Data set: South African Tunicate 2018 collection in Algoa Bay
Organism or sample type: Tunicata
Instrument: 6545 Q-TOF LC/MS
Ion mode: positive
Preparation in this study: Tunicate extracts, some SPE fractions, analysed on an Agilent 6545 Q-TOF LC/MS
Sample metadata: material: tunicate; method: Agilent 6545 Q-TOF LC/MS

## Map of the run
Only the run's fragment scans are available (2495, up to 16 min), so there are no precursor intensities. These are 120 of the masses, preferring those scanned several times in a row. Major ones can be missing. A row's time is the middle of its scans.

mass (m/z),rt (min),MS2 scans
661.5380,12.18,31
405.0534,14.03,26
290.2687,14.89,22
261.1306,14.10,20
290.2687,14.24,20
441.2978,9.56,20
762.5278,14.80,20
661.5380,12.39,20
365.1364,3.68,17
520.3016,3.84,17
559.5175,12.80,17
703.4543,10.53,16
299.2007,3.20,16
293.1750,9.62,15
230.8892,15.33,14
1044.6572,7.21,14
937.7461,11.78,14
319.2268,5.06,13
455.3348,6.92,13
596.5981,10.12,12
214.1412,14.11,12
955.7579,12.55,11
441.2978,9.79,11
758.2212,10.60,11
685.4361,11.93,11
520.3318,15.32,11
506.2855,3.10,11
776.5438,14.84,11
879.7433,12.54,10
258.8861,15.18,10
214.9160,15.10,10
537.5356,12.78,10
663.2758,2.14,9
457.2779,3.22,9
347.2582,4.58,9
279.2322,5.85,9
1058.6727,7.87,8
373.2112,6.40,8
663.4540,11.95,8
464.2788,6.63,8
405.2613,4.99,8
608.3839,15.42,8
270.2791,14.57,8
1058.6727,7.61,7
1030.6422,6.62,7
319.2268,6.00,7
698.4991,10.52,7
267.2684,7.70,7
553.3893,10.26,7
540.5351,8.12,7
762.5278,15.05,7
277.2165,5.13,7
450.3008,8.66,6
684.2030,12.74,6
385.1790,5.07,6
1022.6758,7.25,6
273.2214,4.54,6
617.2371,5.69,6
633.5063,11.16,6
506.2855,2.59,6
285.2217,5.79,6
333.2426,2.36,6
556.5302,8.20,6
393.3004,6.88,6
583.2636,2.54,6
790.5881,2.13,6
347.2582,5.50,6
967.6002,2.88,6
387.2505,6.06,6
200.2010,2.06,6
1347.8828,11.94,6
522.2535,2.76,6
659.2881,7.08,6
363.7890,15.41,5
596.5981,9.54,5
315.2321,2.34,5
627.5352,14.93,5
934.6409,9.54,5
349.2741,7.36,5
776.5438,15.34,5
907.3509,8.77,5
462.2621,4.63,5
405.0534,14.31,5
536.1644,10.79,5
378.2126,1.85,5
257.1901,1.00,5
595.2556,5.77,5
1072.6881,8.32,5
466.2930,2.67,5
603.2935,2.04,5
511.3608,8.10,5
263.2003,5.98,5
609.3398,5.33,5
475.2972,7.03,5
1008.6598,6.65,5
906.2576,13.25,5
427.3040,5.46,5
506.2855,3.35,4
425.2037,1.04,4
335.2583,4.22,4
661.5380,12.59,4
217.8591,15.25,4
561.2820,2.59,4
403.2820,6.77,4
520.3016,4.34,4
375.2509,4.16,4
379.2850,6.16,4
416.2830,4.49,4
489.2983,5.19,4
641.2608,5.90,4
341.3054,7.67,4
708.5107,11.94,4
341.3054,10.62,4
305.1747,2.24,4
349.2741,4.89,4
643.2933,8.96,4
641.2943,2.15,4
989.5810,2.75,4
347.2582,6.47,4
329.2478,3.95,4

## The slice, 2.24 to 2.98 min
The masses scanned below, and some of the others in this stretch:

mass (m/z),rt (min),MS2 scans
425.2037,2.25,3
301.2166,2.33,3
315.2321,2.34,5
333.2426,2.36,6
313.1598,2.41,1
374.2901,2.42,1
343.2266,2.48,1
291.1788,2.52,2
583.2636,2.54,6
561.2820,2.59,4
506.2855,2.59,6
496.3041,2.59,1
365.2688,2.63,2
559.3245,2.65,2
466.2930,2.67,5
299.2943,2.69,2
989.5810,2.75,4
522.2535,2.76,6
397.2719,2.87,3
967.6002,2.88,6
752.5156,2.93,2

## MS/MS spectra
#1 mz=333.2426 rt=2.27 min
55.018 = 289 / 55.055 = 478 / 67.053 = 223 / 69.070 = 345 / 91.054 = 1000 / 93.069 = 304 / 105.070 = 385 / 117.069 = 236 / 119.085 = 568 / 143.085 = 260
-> Ion formula C21H33O3+; adduct and structure open.
Annotated peaks: 143.085 = C11H11+; 119.085 = C9H11+; 117.069 = C9H9+; 105.070 = C8H9+; 93.069 = C7H9+; 91.054 = C7H7+; 69.070 = C5H9+; 67.053 = C5H7+; 55.055 = C4H7+; 55.018 = C3H3O+

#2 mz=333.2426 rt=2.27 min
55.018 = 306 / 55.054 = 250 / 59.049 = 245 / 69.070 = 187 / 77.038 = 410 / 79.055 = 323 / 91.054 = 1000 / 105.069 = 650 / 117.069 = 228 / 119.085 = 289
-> Likely formula C21H32O3 ([M+H]+, ion C21H33O3+).
Annotated peaks: 119.085 = C9H11+; 117.069 = C9H9+; 105.069 = C8H9+; 91.054 = C7H7+; 79.055 = C6H7+; 77.038 = C6H5+; 69.070 = C5H9+; 59.049 = C3H7O+; 55.054 = C4H7+; 55.018 = C3H3O+

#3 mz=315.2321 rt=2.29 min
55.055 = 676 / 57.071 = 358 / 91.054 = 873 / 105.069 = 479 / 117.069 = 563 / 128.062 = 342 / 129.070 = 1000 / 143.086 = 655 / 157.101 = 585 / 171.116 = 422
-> Ion formula C21H31O2+; adduct and structure open.
Annotated peaks: 171.116 = C13H15+; 157.101 = C12H13+; 143.086 = C11H11+; 129.070 = C10H9+; 128.062 = C10H8+•; 117.069 = C9H9+; 105.069 = C8H9+; 91.054 = C7H7+; 57.071 = C4H9+; 55.055 = C4H7+

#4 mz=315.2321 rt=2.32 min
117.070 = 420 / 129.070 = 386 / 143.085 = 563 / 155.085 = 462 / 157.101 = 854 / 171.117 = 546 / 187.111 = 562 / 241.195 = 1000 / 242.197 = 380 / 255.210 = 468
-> Ion formula C21H31O2+; adduct and structure open.
Annotated peaks: 255.210 = C19H27+; 241.195 = C18H25+; 187.111 = C13H15O+; 171.117 = C13H15+; 157.101 = C12H13+; 155.085 = C12H11+; 143.085 = C11H11+; 129.070 = C10H9+; 117.070 = C9H9+

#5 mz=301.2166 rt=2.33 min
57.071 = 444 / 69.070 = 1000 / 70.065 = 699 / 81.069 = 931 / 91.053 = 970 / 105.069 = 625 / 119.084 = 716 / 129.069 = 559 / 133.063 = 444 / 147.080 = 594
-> By mass alone: 91.053 C7H7+, 81.069 C6H9+, 70.065 C4H8N+, 69.070 C5H9+.

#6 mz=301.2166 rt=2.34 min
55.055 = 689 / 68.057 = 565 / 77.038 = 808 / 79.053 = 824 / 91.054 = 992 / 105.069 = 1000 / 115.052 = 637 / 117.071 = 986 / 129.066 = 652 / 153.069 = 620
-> Ion formula probably C20H29O2+.

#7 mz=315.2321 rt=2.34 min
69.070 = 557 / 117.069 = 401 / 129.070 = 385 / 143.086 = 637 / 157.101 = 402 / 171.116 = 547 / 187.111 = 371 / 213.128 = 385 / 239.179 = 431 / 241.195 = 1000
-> Ion formula C21H31O2+; adduct and structure open.
Annotated peaks: 241.195 = C18H25+; 239.179 = C18H23+; 213.128 = C15H17O+; 187.111 = C13H15O+; 171.116 = C13H15+; 157.101 = C12H13+; 143.086 = C11H11+; 129.070 = C10H9+; 117.069 = C9H9+; 69.070 = C5H9+

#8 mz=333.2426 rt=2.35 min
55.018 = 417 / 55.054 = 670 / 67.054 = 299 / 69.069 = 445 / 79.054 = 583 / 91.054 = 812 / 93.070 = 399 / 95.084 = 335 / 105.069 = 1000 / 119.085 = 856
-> Ion formula C21H33O3+; adduct and structure open. This scan alone may not settle the call.
Annotated peaks: 119.085 = C9H11+; 105.069 = C8H9+; 93.070 = C7H9+; 91.054 = C7H7+; 79.054 = C6H7+; 69.069 = C5H9+; 67.054 = C5H7+; 55.054 = C4H7+; 55.018 = C3H3O+

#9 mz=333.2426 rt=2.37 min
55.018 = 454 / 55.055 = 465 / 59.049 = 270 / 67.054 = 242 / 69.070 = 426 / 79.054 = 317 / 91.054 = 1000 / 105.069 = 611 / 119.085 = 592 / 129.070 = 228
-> Ion formula C21H33O3+; adduct and structure open.
Annotated peaks: 129.070 = C10H9+; 119.085 = C9H11+; 105.069 = C8H9+; 91.054 = C7H7+; 79.054 = C6H7+; 69.070 = C5H9+; 67.054 = C5H7+; 59.049 = C3H7O+; 55.055 = C4H7+; 55.018 = C3H3O+

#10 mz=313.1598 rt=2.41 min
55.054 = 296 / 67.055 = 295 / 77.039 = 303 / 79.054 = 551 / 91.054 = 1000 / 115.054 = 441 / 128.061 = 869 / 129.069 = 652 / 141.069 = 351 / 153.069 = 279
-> Ion formula probably C23H21O+. The call may need more than this one scan.
Annotated peaks: 153.069 = C12H9+; 141.069 = C11H9+; 129.069 = C10H9+; 128.061 = C10H8+•; 115.054 = C9H7+; 91.054 = C7H7+; 79.054 = C6H7+; 77.039 = C6H5+; 67.055 = C5H7+; 55.054 = C4H7+
Chance of each structure for C23H20O [M+H]+: 1,3,5-triphenylpent-4-en-1-one, O=C(CC(C=Cc1ccccc1)c1ccccc1)c1ccccc1: 11%; other: 89%

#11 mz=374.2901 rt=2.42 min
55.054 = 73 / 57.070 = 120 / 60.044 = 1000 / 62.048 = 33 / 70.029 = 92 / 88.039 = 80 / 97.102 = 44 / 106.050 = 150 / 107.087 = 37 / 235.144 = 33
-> Likely formula C20H39NO5 ([M+H]+, ion C20H40NO5+). Class: Carboxylic acids and derivatives.
Annotated peaks: 106.050 = C3H8NO3+; 88.039 = C3H6NO2+; 70.029 = C3H4NO+; 60.044 = C2H6NO+; 57.070 = C4H9+; 55.054 = C4H7+
Chance of each structure for C20H39NO5 [M+H]+: CCCCCCCCCCCCCCC(O)CC(=O)NC(CO)C(=O)O (in silico): 11%; other: 89%

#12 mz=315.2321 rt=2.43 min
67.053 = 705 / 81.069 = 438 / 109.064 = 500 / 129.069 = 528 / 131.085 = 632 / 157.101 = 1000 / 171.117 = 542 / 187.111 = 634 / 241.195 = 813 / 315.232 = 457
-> Ion formula C21H31O2+; adduct and structure open.
Annotated peaks: 315.232 = C21H31O2+ (precursor); 241.195 = C18H25+; 187.111 = C13H15O+; 171.117 = C13H15+; 157.101 = C12H13+; 131.085 = C10H11+; 129.069 = C10H9+; 81.069 = C6H9+; 67.053 = C5H7+

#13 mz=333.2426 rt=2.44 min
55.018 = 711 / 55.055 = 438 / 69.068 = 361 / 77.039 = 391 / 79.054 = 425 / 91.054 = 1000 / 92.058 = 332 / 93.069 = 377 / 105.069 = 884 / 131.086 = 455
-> Likely formula C21H32O3 ([M+H]+, ion C21H33O3+).
Annotated peaks: 131.086 = C10H11+; 105.069 = C8H9+; 93.069 = C7H9+; 91.054 = C7H7+; 79.054 = C6H7+; 77.039 = C6H5+; 55.055 = C4H7+; 55.018 = C3H3O+

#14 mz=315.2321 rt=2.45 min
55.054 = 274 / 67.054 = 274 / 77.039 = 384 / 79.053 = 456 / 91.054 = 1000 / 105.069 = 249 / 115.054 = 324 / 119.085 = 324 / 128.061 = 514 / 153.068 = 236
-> Ion formula C21H31O2+; adduct and structure open.
Annotated peaks: 128.061 = C10H8+•; 119.085 = C9H11+; 115.054 = C9H7+; 105.069 = C8H9+; 91.054 = C7H7+; 79.053 = C6H7+; 77.039 = C6H5+; 67.054 = C5H7+; 55.054 = C4H7+

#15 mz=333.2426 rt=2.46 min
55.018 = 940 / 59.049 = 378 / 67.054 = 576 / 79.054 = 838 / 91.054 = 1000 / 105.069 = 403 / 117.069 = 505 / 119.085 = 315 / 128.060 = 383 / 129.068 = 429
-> Ion formula C21H33O3+; adduct and structure open.
Annotated peaks: 119.085 = C9H11+; 91.054 = C7H7+; 79.054 = C6H7+; 67.054 = C5H7+; 59.049 = C3H7O+; 55.018 = C3H3O+

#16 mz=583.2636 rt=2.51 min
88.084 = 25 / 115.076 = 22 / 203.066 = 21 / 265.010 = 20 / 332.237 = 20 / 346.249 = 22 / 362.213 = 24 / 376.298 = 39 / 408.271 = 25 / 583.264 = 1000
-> By mass alone: 115.076 C6H11O2+.

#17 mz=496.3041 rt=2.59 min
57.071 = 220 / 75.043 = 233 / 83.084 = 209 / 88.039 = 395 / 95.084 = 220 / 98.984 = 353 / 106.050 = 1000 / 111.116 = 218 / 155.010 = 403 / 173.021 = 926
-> Tentatively the lipid LPS O-17:1 (C23H46NO8P, [M+H]+).
Annotated peaks: 173.021 = C3H10O6P+; 155.010 = C3H8O5P+; 111.116 = C8H15+; 106.050 = C3H8NO3+; 98.984 = H4O4P+; 95.084 = C7H11+; 88.039 = C3H6NO2+; 75.043 = C3H7O2+; 57.071 = C4H9+

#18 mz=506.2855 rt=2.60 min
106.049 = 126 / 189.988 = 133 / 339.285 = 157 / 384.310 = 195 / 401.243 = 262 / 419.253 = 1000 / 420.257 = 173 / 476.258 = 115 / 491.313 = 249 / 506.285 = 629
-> Tentatively the lipid LPS O-16:0 (C22H46NO8P, [M+Na]+).
Annotated peaks: 506.285 = C22H46NNaO8P+ (precursor); 384.310 = C20H43NNaO4+; 339.285 = C19H40NaO3+; 189.988 = C3H6NNaO5P+; 106.049 = C3H8NO3+

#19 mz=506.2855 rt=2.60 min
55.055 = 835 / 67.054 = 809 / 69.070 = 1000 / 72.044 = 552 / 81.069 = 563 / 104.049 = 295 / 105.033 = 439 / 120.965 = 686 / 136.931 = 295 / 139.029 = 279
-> By mass alone: 104.049 C7H6N+, 81.069 C6H9+, 72.044 C3H6NO+, 69.070 C5H9+, 67.054 C5H7+, 55.055 C4H7+.

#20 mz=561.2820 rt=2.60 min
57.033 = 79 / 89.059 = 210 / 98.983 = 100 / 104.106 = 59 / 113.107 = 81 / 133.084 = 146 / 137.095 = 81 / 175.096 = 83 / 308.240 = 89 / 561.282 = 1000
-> By mass alone: 113.107 C6H13N2+, 89.059 C4H9O2+, 57.033 C3H5O+.

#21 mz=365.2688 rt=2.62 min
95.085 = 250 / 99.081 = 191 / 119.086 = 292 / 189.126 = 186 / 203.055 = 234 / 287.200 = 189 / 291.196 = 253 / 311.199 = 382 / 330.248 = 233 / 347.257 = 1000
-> Ion formula C22H37O4+; adduct and structure open.
Annotated peaks: 347.257 = C22H35O3+; 291.196 = C18H27O3+; 287.200 = C19H27O2+; 189.126 = C13H17O+; 119.086 = C9H11+; 99.081 = C6H11O+; 95.085 = C7H11+

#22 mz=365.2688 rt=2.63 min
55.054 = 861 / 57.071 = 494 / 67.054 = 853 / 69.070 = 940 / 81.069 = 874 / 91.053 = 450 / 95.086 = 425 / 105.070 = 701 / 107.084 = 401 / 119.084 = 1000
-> Ion formula C22H37O4+; adduct and structure open.
Annotated peaks: 119.084 = C9H11+; 105.070 = C8H9+; 95.086 = C7H11+; 91.053 = C7H7+; 81.069 = C6H9+; 69.070 = C5H9+; 67.054 = C5H7+; 57.071 = C4H9+; 55.054 = C4H7+

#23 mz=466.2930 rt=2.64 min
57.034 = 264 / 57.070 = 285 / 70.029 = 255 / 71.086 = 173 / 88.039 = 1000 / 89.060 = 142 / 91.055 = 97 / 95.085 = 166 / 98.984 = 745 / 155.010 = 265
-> By mass alone: 95.085 C7H11+, 91.055 C7H7+, 89.060 C4H9O2+, 88.039 C3H6NO2+, 71.086 C5H11+, 70.029 C3H4NO+, 57.070 C4H9+, 57.034 C3H5O+.

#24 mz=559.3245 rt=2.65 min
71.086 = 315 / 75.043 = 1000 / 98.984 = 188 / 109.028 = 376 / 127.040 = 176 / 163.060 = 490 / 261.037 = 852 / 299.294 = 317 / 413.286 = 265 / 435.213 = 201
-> Ion formula probably C30H48NaO8+.
Annotated peaks: 413.286 = C21H42NaO6+; 299.294 = C19H39O2+; 261.037 = C11H10NaO6+; 163.060 = C6H11O5+; 127.040 = C6H7O3+; 109.028 = C6H5O2+; 75.043 = C3H7O2+; 71.086 = C5H11+

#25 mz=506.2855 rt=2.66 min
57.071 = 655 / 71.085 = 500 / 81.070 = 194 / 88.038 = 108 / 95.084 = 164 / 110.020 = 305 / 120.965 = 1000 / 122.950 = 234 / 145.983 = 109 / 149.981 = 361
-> Ion formula probably C22H46NNaO8P+. This scan alone may not settle the call.
Annotated peaks: 110.020 = C3H5NNaO2+; 81.070 = C6H9+; 71.085 = C5H11+; 57.071 = C4H9+

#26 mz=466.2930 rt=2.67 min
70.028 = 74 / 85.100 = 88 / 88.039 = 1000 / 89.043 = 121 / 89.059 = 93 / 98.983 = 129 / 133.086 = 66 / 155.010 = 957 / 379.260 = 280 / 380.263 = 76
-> Candidate ion formulas, none certain: C22H45NO7P+, score 0.61. If right, neutral C22H44NO7P, [M+H]+. Assuming C22H45NO7P+: assigned product ions: 379.260 C19H40O5P+, 155.010 C3H8O5P+, 133.086 C6H13O3+, 98.983 H4O4P+, 89.059 C4H9O2+, 88.039 C3H6NO2+, 85.100 C6H13+, 70.028 C3H4NO+.

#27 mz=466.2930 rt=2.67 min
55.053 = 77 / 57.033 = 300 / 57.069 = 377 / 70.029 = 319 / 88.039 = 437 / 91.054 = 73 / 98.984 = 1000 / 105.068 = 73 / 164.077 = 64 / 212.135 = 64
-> Candidate ion formulas, none certain: C22H45NO7P+, score 0.53. If right, neutral C22H44NO7P, [M+H]+. Assuming C22H45NO7P+: fragment formulas: 98.984 H4O4P+, 91.054 C7H7+, 88.039 C3H6NO2+, 70.029 C3H4NO+, 57.069 C4H9+, 57.033 C3H5O+, 55.053 C4H7+.

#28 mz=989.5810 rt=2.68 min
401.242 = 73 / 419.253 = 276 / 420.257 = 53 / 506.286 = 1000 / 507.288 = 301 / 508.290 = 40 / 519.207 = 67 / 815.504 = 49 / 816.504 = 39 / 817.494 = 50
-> Ion formula probably C44H92N2NaO16P2+. This ion alone may not settle the call.

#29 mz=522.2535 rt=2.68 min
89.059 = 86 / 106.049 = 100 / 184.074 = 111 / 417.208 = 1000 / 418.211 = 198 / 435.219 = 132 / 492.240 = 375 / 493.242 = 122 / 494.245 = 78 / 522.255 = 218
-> By mass alone: 106.049 C3H8NO3+, 89.059 C4H9O2+.

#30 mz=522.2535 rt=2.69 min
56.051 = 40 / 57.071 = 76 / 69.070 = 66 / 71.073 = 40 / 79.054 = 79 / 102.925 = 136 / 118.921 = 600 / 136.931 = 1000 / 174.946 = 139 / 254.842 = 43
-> By mass alone: 79.054 C6H7+, 69.070 C5H9+.

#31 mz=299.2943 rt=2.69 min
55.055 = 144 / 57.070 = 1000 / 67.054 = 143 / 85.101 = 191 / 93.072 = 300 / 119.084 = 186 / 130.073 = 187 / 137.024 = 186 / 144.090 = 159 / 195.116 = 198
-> Ion formula C19H39O2+; adduct and structure open.

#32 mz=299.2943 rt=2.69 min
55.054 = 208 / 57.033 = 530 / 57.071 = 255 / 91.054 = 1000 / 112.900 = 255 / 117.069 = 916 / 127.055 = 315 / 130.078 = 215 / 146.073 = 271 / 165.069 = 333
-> Ion formula probably C19H39O2+.

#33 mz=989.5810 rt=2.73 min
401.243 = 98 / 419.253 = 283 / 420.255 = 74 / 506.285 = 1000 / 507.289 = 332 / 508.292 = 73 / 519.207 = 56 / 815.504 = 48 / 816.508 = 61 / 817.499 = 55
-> Tentatively the lipid LPS O-16:0 (C22H46NO8P, [2M+Na]+). This ion alone may not settle the call.

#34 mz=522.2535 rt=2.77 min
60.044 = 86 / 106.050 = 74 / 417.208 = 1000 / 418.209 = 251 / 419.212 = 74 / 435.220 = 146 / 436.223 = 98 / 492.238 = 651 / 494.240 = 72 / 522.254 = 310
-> By mass alone: 106.050 C3H8NO3+, 60.044 C2H6NO+.

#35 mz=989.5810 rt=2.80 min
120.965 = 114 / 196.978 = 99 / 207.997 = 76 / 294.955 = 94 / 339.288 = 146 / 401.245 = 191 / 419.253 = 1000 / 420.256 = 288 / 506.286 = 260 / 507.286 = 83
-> Tentatively the lipid LPS O-16:0 (C22H46NO8P, [2M+Na]+). This ion alone may not settle the call.
Annotated peaks: 207.997 = C3H8NNaO6P+

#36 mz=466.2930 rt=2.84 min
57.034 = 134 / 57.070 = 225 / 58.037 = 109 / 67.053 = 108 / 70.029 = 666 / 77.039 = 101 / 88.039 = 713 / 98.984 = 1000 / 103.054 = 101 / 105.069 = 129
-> Comes out with scan 33, and together they fit one molecule, C22H46NO8P, as [2M+Na]+ there and [M+H-H2O]+ here. From this scan alone: Candidate ion formulas, none certain: C22H45NO7P+, score 0.71. If right, neutral C22H44NO7P, [M+H]+. Assuming C22H45NO7P+: assigned ions: 105.069 C8H9+, 103.054 C8H7+, 98.984 H4O4P+, 88.039 C3H6NO2+, 77.039 C6H5+, 70.029 C3H4NO+, 67.053 C5H7+, 57.070 C4H9+, 57.034 C3H5O+.

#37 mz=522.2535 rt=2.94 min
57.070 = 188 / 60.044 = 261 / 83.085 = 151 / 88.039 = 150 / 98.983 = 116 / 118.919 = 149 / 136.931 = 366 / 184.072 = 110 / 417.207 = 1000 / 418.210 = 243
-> By mass alone: 88.039 C3H6NO2+, 83.085 C6H11+, 60.044 C2H6NO+, 57.070 C4H9+.

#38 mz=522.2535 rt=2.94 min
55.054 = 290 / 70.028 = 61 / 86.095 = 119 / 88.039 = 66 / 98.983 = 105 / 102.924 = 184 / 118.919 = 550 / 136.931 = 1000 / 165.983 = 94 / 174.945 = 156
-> By mass alone: 88.039 C3H6NO2+, 55.054 C4H7+.

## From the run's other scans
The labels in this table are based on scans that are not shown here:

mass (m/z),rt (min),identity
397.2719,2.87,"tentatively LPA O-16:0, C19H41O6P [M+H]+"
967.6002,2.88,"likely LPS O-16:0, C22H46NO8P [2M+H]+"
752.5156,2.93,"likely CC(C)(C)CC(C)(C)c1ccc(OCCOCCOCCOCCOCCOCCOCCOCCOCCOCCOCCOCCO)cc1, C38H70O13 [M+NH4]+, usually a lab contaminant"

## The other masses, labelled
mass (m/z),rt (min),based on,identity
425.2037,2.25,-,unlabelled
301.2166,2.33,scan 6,tentatively C20H29O2+
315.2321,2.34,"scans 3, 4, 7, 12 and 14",C21H31O2+
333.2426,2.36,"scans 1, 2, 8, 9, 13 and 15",probably C21H32O3 [M+H]+
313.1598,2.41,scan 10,tentatively C23H21O+
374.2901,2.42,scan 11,probably C20H39NO5 [M+H]+
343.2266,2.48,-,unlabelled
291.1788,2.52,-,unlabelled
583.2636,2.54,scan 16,unlabelled
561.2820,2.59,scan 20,unlabelled
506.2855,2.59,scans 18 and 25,"tentatively LPS O-16:0, C22H46NO8P [M+Na]+"
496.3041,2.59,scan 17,"tentatively LPS O-17:1, C23H46NO8P [M+H]+"
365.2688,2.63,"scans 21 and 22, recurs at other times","C22H37O4+ (perhaps background, or a peak's tail)"
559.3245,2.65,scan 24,tentatively C30H48NaO8+
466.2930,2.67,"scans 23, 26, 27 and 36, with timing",probably [M+H-H2O]+ of the molecule that gives 989.5810 (tentatively LPS O-16:0)
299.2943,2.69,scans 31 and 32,probably C19H39O2+
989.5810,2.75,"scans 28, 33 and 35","tentatively LPS O-16:0, C22H46NO8P [2M+Na]+"
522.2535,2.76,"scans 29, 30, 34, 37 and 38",unlabelled

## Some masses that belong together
- At 2.75 min, 2 masses probably come from one molecule, tentatively LPS O-16:0 (C22H46NO8P): 989.5810 [2M+Na]+ and 466.2930 [M+H-H2O]+.